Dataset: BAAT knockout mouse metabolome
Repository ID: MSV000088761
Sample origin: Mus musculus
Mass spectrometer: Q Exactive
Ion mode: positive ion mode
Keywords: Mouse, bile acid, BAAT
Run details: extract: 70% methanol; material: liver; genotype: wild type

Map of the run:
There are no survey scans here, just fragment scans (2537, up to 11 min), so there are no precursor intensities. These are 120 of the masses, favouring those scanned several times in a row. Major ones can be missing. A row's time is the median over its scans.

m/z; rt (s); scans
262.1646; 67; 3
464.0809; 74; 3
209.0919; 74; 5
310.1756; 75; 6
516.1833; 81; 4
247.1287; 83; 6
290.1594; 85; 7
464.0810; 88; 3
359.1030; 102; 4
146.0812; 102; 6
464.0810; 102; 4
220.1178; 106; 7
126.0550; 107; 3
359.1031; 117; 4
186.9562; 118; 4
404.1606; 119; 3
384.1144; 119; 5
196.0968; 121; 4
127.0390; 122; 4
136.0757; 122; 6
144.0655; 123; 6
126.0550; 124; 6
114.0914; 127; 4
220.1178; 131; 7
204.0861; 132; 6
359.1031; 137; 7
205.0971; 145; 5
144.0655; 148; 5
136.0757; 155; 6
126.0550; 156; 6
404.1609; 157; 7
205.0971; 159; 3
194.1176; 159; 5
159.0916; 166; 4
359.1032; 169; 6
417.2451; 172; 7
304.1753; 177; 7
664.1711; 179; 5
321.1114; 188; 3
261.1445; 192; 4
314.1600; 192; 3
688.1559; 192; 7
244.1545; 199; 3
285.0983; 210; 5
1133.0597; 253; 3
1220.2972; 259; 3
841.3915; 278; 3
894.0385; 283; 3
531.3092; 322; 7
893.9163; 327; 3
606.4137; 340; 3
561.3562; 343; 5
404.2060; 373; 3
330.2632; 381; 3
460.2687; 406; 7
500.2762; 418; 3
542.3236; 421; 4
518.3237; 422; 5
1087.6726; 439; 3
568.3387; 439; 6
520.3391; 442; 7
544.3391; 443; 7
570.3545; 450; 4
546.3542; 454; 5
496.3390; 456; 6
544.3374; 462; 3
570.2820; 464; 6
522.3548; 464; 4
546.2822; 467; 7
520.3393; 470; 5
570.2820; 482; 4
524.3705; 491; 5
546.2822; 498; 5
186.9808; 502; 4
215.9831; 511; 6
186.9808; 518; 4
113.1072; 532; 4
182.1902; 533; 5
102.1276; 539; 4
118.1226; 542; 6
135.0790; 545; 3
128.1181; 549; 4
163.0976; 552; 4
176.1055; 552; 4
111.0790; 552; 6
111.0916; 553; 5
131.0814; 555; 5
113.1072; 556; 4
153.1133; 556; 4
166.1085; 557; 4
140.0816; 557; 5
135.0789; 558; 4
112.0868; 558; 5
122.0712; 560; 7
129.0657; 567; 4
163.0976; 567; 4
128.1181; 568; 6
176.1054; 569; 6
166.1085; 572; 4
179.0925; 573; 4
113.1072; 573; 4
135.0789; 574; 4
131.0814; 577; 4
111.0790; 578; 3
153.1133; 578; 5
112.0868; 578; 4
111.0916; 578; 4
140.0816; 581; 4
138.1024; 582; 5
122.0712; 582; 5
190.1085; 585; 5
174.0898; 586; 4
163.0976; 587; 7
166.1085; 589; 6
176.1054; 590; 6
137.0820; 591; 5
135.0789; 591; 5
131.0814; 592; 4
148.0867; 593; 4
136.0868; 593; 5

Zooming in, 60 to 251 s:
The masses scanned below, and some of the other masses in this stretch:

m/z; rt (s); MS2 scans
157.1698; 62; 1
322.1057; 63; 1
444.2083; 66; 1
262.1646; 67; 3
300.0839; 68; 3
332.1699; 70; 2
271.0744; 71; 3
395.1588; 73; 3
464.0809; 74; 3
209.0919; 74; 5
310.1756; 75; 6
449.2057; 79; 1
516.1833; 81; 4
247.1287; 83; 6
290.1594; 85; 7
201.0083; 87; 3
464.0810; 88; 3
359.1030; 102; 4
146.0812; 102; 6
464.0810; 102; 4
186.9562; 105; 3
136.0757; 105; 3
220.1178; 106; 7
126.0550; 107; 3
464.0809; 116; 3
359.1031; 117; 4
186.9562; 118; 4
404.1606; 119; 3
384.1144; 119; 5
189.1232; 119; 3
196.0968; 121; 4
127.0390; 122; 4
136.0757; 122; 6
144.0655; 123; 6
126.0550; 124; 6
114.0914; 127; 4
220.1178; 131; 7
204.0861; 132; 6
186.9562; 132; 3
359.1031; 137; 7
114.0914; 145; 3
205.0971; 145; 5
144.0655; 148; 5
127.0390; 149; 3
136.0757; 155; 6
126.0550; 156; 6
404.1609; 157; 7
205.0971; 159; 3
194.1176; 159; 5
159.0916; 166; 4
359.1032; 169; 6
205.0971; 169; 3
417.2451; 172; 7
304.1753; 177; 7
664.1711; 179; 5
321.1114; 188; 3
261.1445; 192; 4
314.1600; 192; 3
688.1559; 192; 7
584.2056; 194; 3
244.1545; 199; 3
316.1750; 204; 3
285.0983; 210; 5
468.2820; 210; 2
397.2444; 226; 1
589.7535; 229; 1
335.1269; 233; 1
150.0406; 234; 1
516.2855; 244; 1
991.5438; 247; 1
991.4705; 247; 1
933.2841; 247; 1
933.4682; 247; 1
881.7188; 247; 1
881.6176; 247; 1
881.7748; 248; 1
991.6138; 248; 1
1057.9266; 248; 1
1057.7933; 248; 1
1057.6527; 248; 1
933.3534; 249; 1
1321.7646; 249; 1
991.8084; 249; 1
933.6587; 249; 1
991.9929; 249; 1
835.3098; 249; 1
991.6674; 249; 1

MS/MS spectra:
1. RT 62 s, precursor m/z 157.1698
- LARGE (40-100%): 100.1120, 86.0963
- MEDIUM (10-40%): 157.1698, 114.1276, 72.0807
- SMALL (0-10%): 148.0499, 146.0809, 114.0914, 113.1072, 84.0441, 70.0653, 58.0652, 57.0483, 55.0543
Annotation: C9H21N2+; most likely C9H20N2 as [M+H]+. No structure assigned.
Peaks:
  157.1698: precursor
  114.1276: C7H16N+ (C2H5N lost)
  100.1120: C6H14N+ (C3H7N lost)
  86.0963: C5H12N+ (C4H9N lost)
  72.0807: C4H10N+ (C5H11N lost)
  58.0652: C3H8N+ (C6H13N lost)
  55.0543: C4H7+ (C5H14N2 lost)

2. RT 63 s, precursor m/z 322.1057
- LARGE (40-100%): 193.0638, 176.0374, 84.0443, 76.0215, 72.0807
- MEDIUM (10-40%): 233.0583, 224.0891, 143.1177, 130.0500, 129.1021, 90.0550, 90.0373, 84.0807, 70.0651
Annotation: C11H20N3O6S+; most likely C11H19N3O6S as [M+H]+. No structure assigned. Class: Carboxylic acids and derivatives.
Chance of each structure for C11H19N3O6S [M+H]+:
  COC(=O)CNC(=O)C(CS)NC(=O)CCC(N)C(=O)O: 0.50
  something else: 0.50
Peaks:
  233.0583: C8H13N2O4S+ (C3H7NO2 lost)
  193.0638: C6H13N2O3S+ (C5H7NO3 lost)
  176.0374: C6H10NO3S+ (C5H10N2O3 lost)
  143.1177: C7H15N2O+ (C4H5NO5S lost)
  130.0500: C5H8NO3+ (C6H12N2O3S lost)
  129.1021: C6H13N2O+ (C5H7NO5S lost)
  90.0550: C3H8NO2+
  90.0373: C3H8NS+
  84.0807: C5H10N+
  84.0443: C4H6NO+
  76.0215: C2H6NS+
  72.0807: C4H10N+
  70.0651: C4H8N+

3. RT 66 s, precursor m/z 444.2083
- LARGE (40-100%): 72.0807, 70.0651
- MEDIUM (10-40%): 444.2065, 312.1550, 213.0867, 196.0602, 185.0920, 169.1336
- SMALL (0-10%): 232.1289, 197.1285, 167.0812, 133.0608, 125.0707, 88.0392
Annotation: C18H30N5O8+; most likely C18H29N5O8 as [M+H]+. No structure assigned. Class: Polypeptides.
Chance of each structure for C18H29N5O8 [M+H]+:
  CC(C)C(NC(=O)C1CCCN1C(=O)C(N)CC(=O)O)C(=O)NC(CC(N)=O)C(=O)O (in silico): 0.18
  something else: 0.82
Peaks:
  444.2065: precursor
  312.1550: C14H22N3O5+ (C4H8N2O3 lost)
  213.0867: C9H13N2O4+
  197.1285: C10H17N2O2+
  196.0602: C9H10NO4+
  185.0920: C8H13N2O3+
  169.1336: C9H17N2O+
  167.0812: C8H11N2O2+
  133.0608: C4H9N2O3+
  125.0707: C6H9N2O+
  88.0392: C3H6NO2+
  72.0807: C4H10N+
  70.0651: C4H8N+

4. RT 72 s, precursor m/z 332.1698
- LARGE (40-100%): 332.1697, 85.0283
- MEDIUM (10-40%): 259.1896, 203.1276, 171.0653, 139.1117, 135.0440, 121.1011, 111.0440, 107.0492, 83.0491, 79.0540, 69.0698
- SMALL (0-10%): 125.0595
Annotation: The ion is C15H26NO7+.
Peaks:
  332.1697: precursor
  203.1276: C10H19O4+ (C5H7NO3 lost)
  171.0653: C8H11O4+ (C7H15NO3 lost)
  139.1117: C9H15O+ (C6H11NO6 lost)
  135.0440: C8H7O2+
  125.0595: C7H9O2+
  121.1011: C9H13+
  111.0440: C6H7O2+
  107.0492: C7H7O+
  85.0283: C4H5O2+
  83.0491: C5H7O+
  79.0540: C6H7+
  69.0698: C5H9+

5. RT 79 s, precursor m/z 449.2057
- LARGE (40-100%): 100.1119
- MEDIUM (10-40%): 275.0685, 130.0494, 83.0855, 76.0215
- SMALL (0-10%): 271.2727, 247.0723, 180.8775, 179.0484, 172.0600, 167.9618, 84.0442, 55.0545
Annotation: By mass alone: 130.0494 C5H8NO3+, 100.1119 C6H14N+, 84.0442 C4H6NO+, 83.0855 C6H11+, 55.0545 C4H7+. Tentative formulas, best first: C18H33N4O7S+, score 0.28.

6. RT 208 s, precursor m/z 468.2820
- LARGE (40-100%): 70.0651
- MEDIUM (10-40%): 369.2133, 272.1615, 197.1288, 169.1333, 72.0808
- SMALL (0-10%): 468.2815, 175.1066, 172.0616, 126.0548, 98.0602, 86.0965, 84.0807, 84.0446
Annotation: C22H38N5O6+; most likely C22H37N5O6 as [M+H]+. No structure assigned. Class: Polypeptides.
Chance of each structure for C22H37N5O6 [M+H]+:
  CC(C)C(N)C(=O)N1CCCC1C(=O)N1CCCC1C(=O)NC(C(=O)NCC(=O)O)C(C)C (in silico): 0.20
  something else: 0.80
Peaks:
  468.2815: precursor
  369.2133: C17H29N4O5+ (C5H9NO lost)
  197.1288: C10H17N2O2+
  169.1333: C9H17N2O+
  98.0602: C5H8NO+
  86.0965: C5H12N+
  72.0808: C4H10N+
  70.0651: C4H8N+

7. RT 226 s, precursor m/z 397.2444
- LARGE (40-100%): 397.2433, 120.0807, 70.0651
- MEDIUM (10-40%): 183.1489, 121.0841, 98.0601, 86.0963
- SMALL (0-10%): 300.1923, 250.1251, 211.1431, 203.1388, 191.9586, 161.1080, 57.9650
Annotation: C19H33N4O5+; most likely C19H32N4O5 as [M+H]+. No structure assigned. Class: Polypeptides.
Chance of each structure for C19H32N4O5 [M+H]+:
  CC(C)CC(NC(=O)C1CCCN1C(=O)C1CCCN1)C(=O)NC(C)C(=O)O (in silico): 0.17
  CCC(C)C(NC(=O)C1CCCN1C(=O)C1CCCN1)C(=O)NC(C)C(=O)O (in silico): 0.04
  something else: 0.79
Peaks:
  397.2433: precursor
  300.1923: C14H26N3O4+ (C5H7NO lost)
  211.1431: C11H19N2O2+ (C8H14N2O3 lost)
  203.1388: C9H19N2O3+ (C10H14N2O2 lost)
  183.1489: C10H19N2O+
  161.1080: C10H13N2+
  120.0807: C8H10N+
  98.0601: C5H8NO+
  86.0963: C5H12N+
  70.0651: C4H8N+

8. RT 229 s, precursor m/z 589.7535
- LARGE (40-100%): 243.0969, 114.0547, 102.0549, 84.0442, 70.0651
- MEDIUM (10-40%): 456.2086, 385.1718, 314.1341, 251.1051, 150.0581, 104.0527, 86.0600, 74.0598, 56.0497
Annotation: By mass alone: 114.0547 C5H8NO2+, 102.0549 C4H8NO2+, 86.0600 C4H8NO+, 84.0442 C4H6NO+, 74.0598 C3H8NO+, 70.0651 C4H8N+, 56.0497 C3H6N+. Commonly read as 84.0442 (glutamate or glutamine fragment), 70.0651 (proline immonium), though other structures fit.

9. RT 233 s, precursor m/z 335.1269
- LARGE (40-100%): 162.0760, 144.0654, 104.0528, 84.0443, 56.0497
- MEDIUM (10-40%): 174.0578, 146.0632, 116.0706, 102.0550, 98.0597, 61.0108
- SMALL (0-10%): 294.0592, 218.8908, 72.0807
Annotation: C13H23N2O6S+; most likely C13H22N2O6S as [M+H]+. No structure assigned. Class: Carboxylic acids and derivatives.
Chance of each structure for C13H22N2O6S [M+H]+:
  COC(=O)C(CCC(=O)O)NC(=O)C(CCSC)NC(C)=O (in silico): 0.20
  something else: 0.80
Peaks:
  174.0578: C7H12NO2S+ (C6H11NO4 lost)
  162.0760: C6H12NO4+ (C7H11NO2S lost)
  146.0632: C6H12NOS+ (C7H11NO5 lost)
  144.0654: C6H10NO3+ (C7H13NO3S lost)
  116.0706: C5H10NO2+
  104.0528: C4H10NS+
  102.0550: C4H8NO2+
  98.0597: C5H8NO+
  84.0443: C4H6NO+
  72.0807: C4H10N+
  61.0108: C2H5S+
  56.0497: C3H6N+

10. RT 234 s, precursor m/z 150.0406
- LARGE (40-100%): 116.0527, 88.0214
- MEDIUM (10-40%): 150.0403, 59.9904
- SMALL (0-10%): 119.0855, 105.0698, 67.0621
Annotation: [M+H]+ of C5H11NS2, probably Diethyldithiocarbamic acid, CCN(CC)C(=S)S. Class: Thioureas.
Chance of each structure for C5H11NS2 [M+H]+:
  Diethyldithiocarbamic acid, CCN(CC)C(=S)S: 0.78
  something else: 0.22
Peaks:
  150.0403: precursor
  116.0527: C5H10NS+ (H2S lost)
  88.0214: C3H6NS+ (C2H6S lost)
  59.9904: CH2NS+ (C4H10S lost)

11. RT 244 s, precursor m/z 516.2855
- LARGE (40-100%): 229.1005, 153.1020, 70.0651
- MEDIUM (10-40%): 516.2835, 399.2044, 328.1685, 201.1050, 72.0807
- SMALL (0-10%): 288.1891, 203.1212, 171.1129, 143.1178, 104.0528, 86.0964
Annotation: C23H42N5O6S+; most likely C23H41N5O6S as [M+H]+. No structure assigned. Class: Polypeptides.
Chance of each structure for C23H41N5O6S [M+H]+:
  CSCCC(NC(=O)C1CCCN1)C(=O)NC(CC(C)C)C(=O)NCC(=O)NC(C(=O)O)C(C)C (in silico): 0.13
  CCC(C)C(NC(=O)C(CCSC)NC(=O)C1CCCN1)C(=O)NCC(=O)NC(C(=O)O)C(C)C (in silico): 0.03
  something else: 0.84
Peaks:
  516.2835: precursor
  399.2044: C18H31N4O4S+ (C5H11NO2 lost)
  328.1685: C15H26N3O3S+ (C8H16N2O3 lost)
  203.1212: C9H19N2OS+
  201.1050: C9H17N2OS+
  171.1129: C8H15N2O2+
  153.1020: C8H13N2O+
  143.1178: C7H15N2O+
  104.0528: C4H10NS+
  86.0964: C5H12N+
  72.0807: C4H10N+
  70.0651: C4H8N+

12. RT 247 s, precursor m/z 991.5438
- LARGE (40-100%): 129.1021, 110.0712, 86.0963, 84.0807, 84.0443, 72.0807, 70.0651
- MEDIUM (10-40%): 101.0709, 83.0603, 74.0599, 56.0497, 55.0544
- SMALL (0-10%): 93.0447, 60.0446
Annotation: By mass alone: 129.1021 C6H13N2O+, 110.0712 C5H8N3+, 101.0709 C4H9N2O+, 93.0447 C5H5N2+, 86.0963 C5H12N+, 84.0807 C5H10N+, 84.0443 C4H6NO+, 83.0603 C4H7N2+, 74.0599 C3H8NO+, 72.0807 C4H10N+, 70.0651 C4H8N+, 60.0446 C2H6NO+, 56.0497 C3H6N+, 55.0544 C4H7+. Commonly read as 110.0712 (histidine immonium), 86.0963 (leucine or isoleucine immonium), 84.0807 (lysine or pipecolate immonium), though other structures fit.

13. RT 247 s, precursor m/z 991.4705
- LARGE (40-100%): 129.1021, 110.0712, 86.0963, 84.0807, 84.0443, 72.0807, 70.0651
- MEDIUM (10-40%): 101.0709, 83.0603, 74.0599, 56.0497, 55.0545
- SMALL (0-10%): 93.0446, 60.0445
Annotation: By mass alone: 129.1021 C6H13N2O+, 110.0712 C5H8N3+, 101.0709 C4H9N2O+, 93.0446 C5H5N2+, 86.0963 C5H12N+, 84.0807 C5H10N+, 84.0443 C4H6NO+, 83.0603 C4H7N2+, 74.0599 C3H8NO+, 72.0807 C4H10N+, 70.0651 C4H8N+, 60.0445 C2H6NO+, 56.0497 C3H6N+, 55.0545 C4H7+. Commonly read as 110.0712 (histidine immonium), 86.0963 (leucine or isoleucine immonium), 84.0807 (lysine or pipecolate immonium), though other structures fit.

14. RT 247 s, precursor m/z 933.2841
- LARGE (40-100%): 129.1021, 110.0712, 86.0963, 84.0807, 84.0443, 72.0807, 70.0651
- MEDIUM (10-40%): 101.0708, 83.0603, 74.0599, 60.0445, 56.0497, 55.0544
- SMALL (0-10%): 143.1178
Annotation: By mass alone: 143.1178 C7H15N2O+, 129.1021 C6H13N2O+, 110.0712 C5H8N3+, 101.0708 C4H9N2O+, 86.0963 C5H12N+, 84.0807 C5H10N+, 84.0443 C4H6NO+, 83.0603 C4H7N2+, 74.0599 C3H8NO+, 72.0807 C4H10N+, 70.0651 C4H8N+, 60.0445 C2H6NO+, 56.0497 C3H6N+, 55.0544 C4H7+. Commonly read as 110.0712 (histidine immonium), 86.0963 (leucine or isoleucine immonium), 84.0807 (lysine or pipecolate immonium), though other structures fit.

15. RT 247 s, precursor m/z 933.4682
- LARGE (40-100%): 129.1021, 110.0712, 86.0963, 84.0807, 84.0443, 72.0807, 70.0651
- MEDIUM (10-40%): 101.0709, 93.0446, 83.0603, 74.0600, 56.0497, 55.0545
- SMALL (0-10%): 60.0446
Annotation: By mass alone: 129.1021 C6H13N2O+, 110.0712 C5H8N3+, 101.0709 C4H9N2O+, 93.0446 C5H5N2+, 86.0963 C5H12N+, 84.0807 C5H10N+, 84.0443 C4H6NO+, 83.0603 C4H7N2+, 74.0600 C3H8NO+, 72.0807 C4H10N+, 70.0651 C4H8N+, 60.0446 C2H6NO+, 56.0497 C3H6N+, 55.0545 C4H7+. Commonly read as 110.0712 (histidine immonium), 86.0963 (leucine or isoleucine immonium), 84.0807 (lysine or pipecolate immonium), though other structures fit.

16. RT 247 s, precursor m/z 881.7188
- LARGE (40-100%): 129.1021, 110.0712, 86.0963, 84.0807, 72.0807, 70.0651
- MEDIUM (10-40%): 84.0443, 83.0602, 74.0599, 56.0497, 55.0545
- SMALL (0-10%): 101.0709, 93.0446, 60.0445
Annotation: By mass alone: 129.1021 C6H13N2O+, 110.0712 C5H8N3+, 101.0709 C4H9N2O+, 93.0446 C5H5N2+, 86.0963 C5H12N+, 84.0807 C5H10N+, 84.0443 C4H6NO+, 83.0602 C4H7N2+, 74.0599 C3H8NO+, 72.0807 C4H10N+, 70.0651 C4H8N+, 60.0445 C2H6NO+, 56.0497 C3H6N+, 55.0545 C4H7+. Commonly read as 110.0712 (histidine immonium), 86.0963 (leucine or isoleucine immonium), 84.0807 (lysine or pipecolate immonium), though other structures fit.

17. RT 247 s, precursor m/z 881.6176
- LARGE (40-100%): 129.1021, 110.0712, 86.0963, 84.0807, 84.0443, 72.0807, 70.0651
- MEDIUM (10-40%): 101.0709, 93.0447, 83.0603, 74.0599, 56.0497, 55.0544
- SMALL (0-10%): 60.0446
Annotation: By mass alone: 129.1021 C6H13N2O+, 110.0712 C5H8N3+, 101.0709 C4H9N2O+, 93.0447 C5H5N2+, 86.0963 C5H12N+, 84.0807 C5H10N+, 84.0443 C4H6NO+, 83.0603 C4H7N2+, 74.0599 C3H8NO+, 72.0807 C4H10N+, 70.0651 C4H8N+, 60.0446 C2H6NO+, 56.0497 C3H6N+, 55.0544 C4H7+. Commonly read as 110.0712 (histidine immonium), 86.0963 (leucine or isoleucine immonium), 84.0807 (lysine or pipecolate immonium), though other structures fit.

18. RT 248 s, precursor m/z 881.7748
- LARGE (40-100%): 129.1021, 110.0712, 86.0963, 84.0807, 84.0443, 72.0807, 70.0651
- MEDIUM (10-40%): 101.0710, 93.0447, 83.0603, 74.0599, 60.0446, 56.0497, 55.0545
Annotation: By mass alone: 129.1021 C6H13N2O+, 110.0712 C5H8N3+, 101.0710 C4H9N2O+, 93.0447 C5H5N2+, 86.0963 C5H12N+, 84.0807 C5H10N+, 84.0443 C4H6NO+, 83.0603 C4H7N2+, 74.0599 C3H8NO+, 72.0807 C4H10N+, 70.0651 C4H8N+, 60.0446 C2H6NO+, 56.0497 C3H6N+, 55.0545 C4H7+. Commonly read as 110.0712 (histidine immonium), 86.0963 (leucine or isoleucine immonium), 84.0807 (lysine or pipecolate immonium), though other structures fit.

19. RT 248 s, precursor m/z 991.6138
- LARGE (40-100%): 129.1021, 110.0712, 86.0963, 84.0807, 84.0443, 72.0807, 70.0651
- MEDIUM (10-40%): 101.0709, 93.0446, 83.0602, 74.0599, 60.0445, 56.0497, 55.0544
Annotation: Best ion formula, uncertain: C48H83N10O12+. Another ion of the same compound would help confirm this.
Peaks:
  129.1021: C6H13N2O+
  110.0712: C5H8N3+
  101.0709: C4H9N2O+
  93.0446: C5H5N2+
  86.0963: C5H12N+
  84.0807: C5H10N+
  84.0443: C4H6NO+
  83.0602: C4H7N2+
  74.0599: C3H8NO+
  72.0807: C4H10N+
  70.0651: C4H8N+
  60.0445: C2H6NO+
  56.0497: C3H6N+
  55.0544: C4H7+

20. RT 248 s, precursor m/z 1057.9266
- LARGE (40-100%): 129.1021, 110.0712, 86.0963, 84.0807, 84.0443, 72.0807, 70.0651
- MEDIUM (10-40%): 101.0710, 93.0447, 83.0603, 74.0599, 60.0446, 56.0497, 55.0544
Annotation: By mass alone: 129.1021 C6H13N2O+, 110.0712 C5H8N3+, 101.0710 C4H9N2O+, 93.0447 C5H5N2+, 86.0963 C5H12N+, 84.0807 C5H10N+, 84.0443 C4H6NO+, 83.0603 C4H7N2+, 74.0599 C3H8NO+, 72.0807 C4H10N+, 70.0651 C4H8N+, 60.0446 C2H6NO+, 56.0497 C3H6N+, 55.0544 C4H7+. Commonly read as 110.0712 (histidine immonium), 86.0963 (leucine or isoleucine immonium), 84.0807 (lysine or pipecolate immonium), though other structures fit.

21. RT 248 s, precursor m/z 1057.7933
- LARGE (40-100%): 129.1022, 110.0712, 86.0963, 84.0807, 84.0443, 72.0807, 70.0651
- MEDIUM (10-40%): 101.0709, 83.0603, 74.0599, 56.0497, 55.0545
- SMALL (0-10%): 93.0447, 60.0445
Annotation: By mass alone: 129.1022 C6H13N2O+, 110.0712 C5H8N3+, 101.0709 C4H9N2O+, 93.0447 C5H5N2+, 86.0963 C5H12N+, 84.0807 C5H10N+, 84.0443 C4H6NO+, 83.0603 C4H7N2+, 74.0599 C3H8NO+, 72.0807 C4H10N+, 70.0651 C4H8N+, 60.0445 C2H6NO+, 56.0497 C3H6N+, 55.0545 C4H7+. Commonly read as 110.0712 (histidine immonium), 86.0963 (leucine or isoleucine immonium), 84.0807 (lysine or pipecolate immonium), though other structures fit.

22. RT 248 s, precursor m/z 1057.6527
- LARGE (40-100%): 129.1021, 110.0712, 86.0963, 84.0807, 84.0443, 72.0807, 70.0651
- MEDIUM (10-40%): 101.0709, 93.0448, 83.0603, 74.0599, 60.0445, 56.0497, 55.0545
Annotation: By mass alone: 129.1021 C6H13N2O+, 110.0712 C5H8N3+, 101.0709 C4H9N2O+, 93.0448 C5H5N2+, 86.0963 C5H12N+, 84.0807 C5H10N+, 84.0443 C4H6NO+, 83.0603 C4H7N2+, 74.0599 C3H8NO+, 72.0807 C4H10N+, 70.0651 C4H8N+, 60.0445 C2H6NO+, 56.0497 C3H6N+, 55.0545 C4H7+. Commonly read as 110.0712 (histidine immonium), 86.0963 (leucine or isoleucine immonium), 84.0807 (lysine or pipecolate immonium), though other structures fit.

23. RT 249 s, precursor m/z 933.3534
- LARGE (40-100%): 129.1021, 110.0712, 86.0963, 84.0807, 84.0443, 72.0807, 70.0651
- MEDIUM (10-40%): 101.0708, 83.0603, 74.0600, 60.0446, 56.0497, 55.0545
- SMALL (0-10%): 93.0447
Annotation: By mass alone: 129.1021 C6H13N2O+, 110.0712 C5H8N3+, 101.0708 C4H9N2O+, 93.0447 C5H5N2+, 86.0963 C5H12N+, 84.0807 C5H10N+, 84.0443 C4H6NO+, 83.0603 C4H7N2+, 74.0600 C3H8NO+, 72.0807 C4H10N+, 70.0651 C4H8N+, 60.0446 C2H6NO+, 56.0497 C3H6N+, 55.0545 C4H7+. Commonly read as 110.0712 (histidine immonium), 86.0963 (leucine or isoleucine immonium), 84.0807 (lysine or pipecolate immonium), though other structures fit.

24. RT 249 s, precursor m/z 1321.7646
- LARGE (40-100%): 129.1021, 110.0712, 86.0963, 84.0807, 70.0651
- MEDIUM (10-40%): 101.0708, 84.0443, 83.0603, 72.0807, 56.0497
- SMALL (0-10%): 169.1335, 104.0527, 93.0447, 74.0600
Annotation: By mass alone: 169.1335 C9H17N2O+, 129.1021 C6H13N2O+, 110.0712 C5H8N3+, 101.0708 C4H9N2O+, 93.0447 C5H5N2+, 86.0963 C5H12N+, 84.0807 C5H10N+, 84.0443 C4H6NO+, 83.0603 C4H7N2+, 74.0600 C3H8NO+, 72.0807 C4H10N+, 70.0651 C4H8N+, 56.0497 C3H6N+. Commonly read as 110.0712 (histidine immonium), 86.0963 (leucine or isoleucine immonium), 84.0807 (lysine or pipecolate immonium), though other structures fit.

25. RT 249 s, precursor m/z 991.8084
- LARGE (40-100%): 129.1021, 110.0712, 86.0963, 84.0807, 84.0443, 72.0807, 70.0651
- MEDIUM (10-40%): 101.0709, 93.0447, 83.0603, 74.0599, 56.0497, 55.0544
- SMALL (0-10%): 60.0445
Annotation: By mass alone: 129.1021 C6H13N2O+, 110.0712 C5H8N3+, 101.0709 C4H9N2O+, 93.0447 C5H5N2+, 86.0963 C5H12N+, 84.0807 C5H10N+, 84.0443 C4H6NO+, 83.0603 C4H7N2+, 74.0599 C3H8NO+, 72.0807 C4H10N+, 70.0651 C4H8N+, 60.0445 C2H6NO+, 56.0497 C3H6N+, 55.0544 C4H7+. Commonly read as 110.0712 (histidine immonium), 86.0963 (leucine or isoleucine immonium), 84.0807 (lysine or pipecolate immonium), though other structures fit.

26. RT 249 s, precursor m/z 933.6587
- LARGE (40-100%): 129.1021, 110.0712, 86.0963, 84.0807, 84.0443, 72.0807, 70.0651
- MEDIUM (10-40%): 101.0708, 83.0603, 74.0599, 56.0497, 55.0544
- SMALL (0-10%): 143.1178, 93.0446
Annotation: By mass alone: 143.1178 C7H15N2O+, 129.1021 C6H13N2O+, 110.0712 C5H8N3+, 101.0708 C4H9N2O+, 93.0446 C5H5N2+, 86.0963 C5H12N+, 84.0807 C5H10N+, 84.0443 C4H6NO+, 83.0603 C4H7N2+, 74.0599 C3H8NO+, 72.0807 C4H10N+, 70.0651 C4H8N+, 56.0497 C3H6N+, 55.0544 C4H7+. Commonly read as 110.0712 (histidine immonium), 86.0963 (leucine or isoleucine immonium), 84.0807 (lysine or pipecolate immonium), though other structures fit.

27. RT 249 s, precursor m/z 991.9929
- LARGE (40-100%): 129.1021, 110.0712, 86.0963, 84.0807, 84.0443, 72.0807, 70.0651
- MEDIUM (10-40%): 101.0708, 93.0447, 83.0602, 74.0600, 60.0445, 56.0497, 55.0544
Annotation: By mass alone: 129.1021 C6H13N2O+, 110.0712 C5H8N3+, 101.0708 C4H9N2O+, 93.0447 C5H5N2+, 86.0963 C5H12N+, 84.0807 C5H10N+, 84.0443 C4H6NO+, 83.0602 C4H7N2+, 74.0600 C3H8NO+, 72.0807 C4H10N+, 70.0651 C4H8N+, 60.0445 C2H6NO+, 56.0497 C3H6N+, 55.0544 C4H7+. Commonly read as 110.0712 (histidine immonium), 86.0963 (leucine or isoleucine immonium), 84.0807 (lysine or pipecolate immonium), though other structures fit.

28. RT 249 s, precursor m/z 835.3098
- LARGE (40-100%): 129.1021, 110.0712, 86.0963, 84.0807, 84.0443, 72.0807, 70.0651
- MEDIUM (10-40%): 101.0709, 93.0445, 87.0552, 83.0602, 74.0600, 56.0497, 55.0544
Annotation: By mass alone: 129.1021 C6H13N2O+, 110.0712 C5H8N3+, 101.0709 C4H9N2O+, 93.0445 C5H5N2+, 87.0552 C3H7N2O+, 86.0963 C5H12N+, 84.0807 C5H10N+, 84.0443 C4H6NO+, 83.0602 C4H7N2+, 74.0600 C3H8NO+, 72.0807 C4H10N+, 70.0651 C4H8N+, 56.0497 C3H6N+, 55.0544 C4H7+. Commonly read as 110.0712 (histidine immonium), 86.0963 (leucine or isoleucine immonium), 84.0807 (lysine or pipecolate immonium), though other structures fit.

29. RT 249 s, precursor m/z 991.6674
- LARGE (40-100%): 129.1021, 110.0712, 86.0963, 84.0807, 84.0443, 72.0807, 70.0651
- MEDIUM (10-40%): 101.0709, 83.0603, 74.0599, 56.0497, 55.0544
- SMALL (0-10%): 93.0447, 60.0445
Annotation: Best ion formula, uncertain: C48H101N2O14P2+. This spectrum alone may not be enough to confirm it.
Peaks:
  129.1021: C6H13N2O+
  101.0709: C4H9N2O+
  93.0447: C5H5N2+
  86.0963: C5H12N+
  84.0807: C5H10N+
  84.0443: C4H6NO+
  83.0603: C4H7N2+
  74.0599: C3H8NO+
  72.0807: C4H10N+
  70.0651: C4H8N+
  60.0445: C2H6NO+
  56.0497: C3H6N+
  55.0544: C4H7+

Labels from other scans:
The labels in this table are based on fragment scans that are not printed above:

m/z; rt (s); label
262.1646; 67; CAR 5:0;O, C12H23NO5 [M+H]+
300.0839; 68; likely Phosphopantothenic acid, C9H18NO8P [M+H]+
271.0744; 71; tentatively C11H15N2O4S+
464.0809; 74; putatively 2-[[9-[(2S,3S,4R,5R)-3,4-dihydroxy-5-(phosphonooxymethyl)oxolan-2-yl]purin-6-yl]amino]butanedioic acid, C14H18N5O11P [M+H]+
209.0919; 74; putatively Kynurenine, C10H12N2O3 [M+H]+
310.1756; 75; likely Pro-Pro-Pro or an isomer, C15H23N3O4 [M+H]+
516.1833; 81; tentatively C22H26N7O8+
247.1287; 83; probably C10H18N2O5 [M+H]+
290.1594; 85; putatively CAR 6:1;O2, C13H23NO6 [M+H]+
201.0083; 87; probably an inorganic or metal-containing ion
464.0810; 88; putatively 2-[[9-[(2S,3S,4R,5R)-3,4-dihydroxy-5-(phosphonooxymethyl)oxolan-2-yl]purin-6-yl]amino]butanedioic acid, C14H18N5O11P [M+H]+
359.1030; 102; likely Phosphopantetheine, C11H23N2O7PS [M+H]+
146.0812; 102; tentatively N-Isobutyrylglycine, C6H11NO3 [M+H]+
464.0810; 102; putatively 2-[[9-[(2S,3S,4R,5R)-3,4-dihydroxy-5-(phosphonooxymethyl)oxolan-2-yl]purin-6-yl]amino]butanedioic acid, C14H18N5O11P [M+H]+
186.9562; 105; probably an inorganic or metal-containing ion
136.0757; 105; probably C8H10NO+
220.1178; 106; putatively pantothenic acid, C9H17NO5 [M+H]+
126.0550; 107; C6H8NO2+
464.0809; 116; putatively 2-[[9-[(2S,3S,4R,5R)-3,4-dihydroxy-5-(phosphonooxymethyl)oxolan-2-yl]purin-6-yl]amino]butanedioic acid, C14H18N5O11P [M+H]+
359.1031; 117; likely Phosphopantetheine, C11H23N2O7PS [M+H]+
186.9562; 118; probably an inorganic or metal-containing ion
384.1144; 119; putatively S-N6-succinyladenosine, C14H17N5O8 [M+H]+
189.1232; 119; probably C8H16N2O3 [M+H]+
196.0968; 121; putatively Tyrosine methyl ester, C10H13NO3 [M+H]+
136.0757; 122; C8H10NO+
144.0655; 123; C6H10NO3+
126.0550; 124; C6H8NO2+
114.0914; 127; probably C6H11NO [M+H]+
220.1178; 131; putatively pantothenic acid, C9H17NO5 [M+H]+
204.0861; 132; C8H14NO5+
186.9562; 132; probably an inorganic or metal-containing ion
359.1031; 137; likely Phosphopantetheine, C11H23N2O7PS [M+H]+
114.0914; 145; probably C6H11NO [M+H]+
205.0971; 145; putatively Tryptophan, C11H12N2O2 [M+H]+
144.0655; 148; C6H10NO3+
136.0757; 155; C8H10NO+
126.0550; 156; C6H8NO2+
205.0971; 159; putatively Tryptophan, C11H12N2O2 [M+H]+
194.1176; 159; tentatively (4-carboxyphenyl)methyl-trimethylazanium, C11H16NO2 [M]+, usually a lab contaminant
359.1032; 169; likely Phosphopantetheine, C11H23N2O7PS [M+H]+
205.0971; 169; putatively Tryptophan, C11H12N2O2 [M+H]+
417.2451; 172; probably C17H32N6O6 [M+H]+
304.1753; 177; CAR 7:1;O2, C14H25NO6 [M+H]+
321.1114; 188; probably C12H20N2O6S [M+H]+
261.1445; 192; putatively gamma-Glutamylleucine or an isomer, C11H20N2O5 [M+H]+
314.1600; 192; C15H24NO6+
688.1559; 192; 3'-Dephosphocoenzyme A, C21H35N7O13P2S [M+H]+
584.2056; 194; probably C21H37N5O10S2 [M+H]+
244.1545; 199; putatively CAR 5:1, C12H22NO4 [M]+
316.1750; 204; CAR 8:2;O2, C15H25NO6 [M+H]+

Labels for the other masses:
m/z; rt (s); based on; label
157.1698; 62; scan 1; probably C9H20N2 [M+H]+
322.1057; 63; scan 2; probably C11H19N3O6S [M+H]+
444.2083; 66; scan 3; probably C18H29N5O8 [M+H]+
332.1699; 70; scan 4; C15H26NO7+
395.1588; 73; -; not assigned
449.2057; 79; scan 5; not assigned
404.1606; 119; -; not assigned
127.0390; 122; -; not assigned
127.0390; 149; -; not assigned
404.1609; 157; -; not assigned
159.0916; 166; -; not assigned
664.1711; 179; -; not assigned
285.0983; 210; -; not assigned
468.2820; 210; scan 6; probably C22H37N5O6 [M+H]+
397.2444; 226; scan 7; probably C19H32N4O5 [M+H]+
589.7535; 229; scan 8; not assigned
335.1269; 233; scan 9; probably C13H22N2O6S [M+H]+
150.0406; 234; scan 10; likely Diethyldithiocarbamic acid, C5H11NS2 [M+H]+, usually a lab contaminant
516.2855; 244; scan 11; probably C23H41N5O6S [M+H]+
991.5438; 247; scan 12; not assigned
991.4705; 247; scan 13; not assigned
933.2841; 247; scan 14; not assigned
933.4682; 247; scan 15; not assigned
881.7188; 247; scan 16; not assigned
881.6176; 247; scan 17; not assigned
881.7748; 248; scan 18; not assigned
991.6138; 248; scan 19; tentatively C48H83N10O12+
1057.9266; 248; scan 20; not assigned
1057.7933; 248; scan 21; not assigned
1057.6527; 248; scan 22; not assigned
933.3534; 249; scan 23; not assigned
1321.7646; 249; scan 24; not assigned
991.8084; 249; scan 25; not assigned
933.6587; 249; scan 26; not assigned
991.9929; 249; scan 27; not assigned
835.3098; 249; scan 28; not assigned
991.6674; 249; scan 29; tentatively C48H101N2O14P2+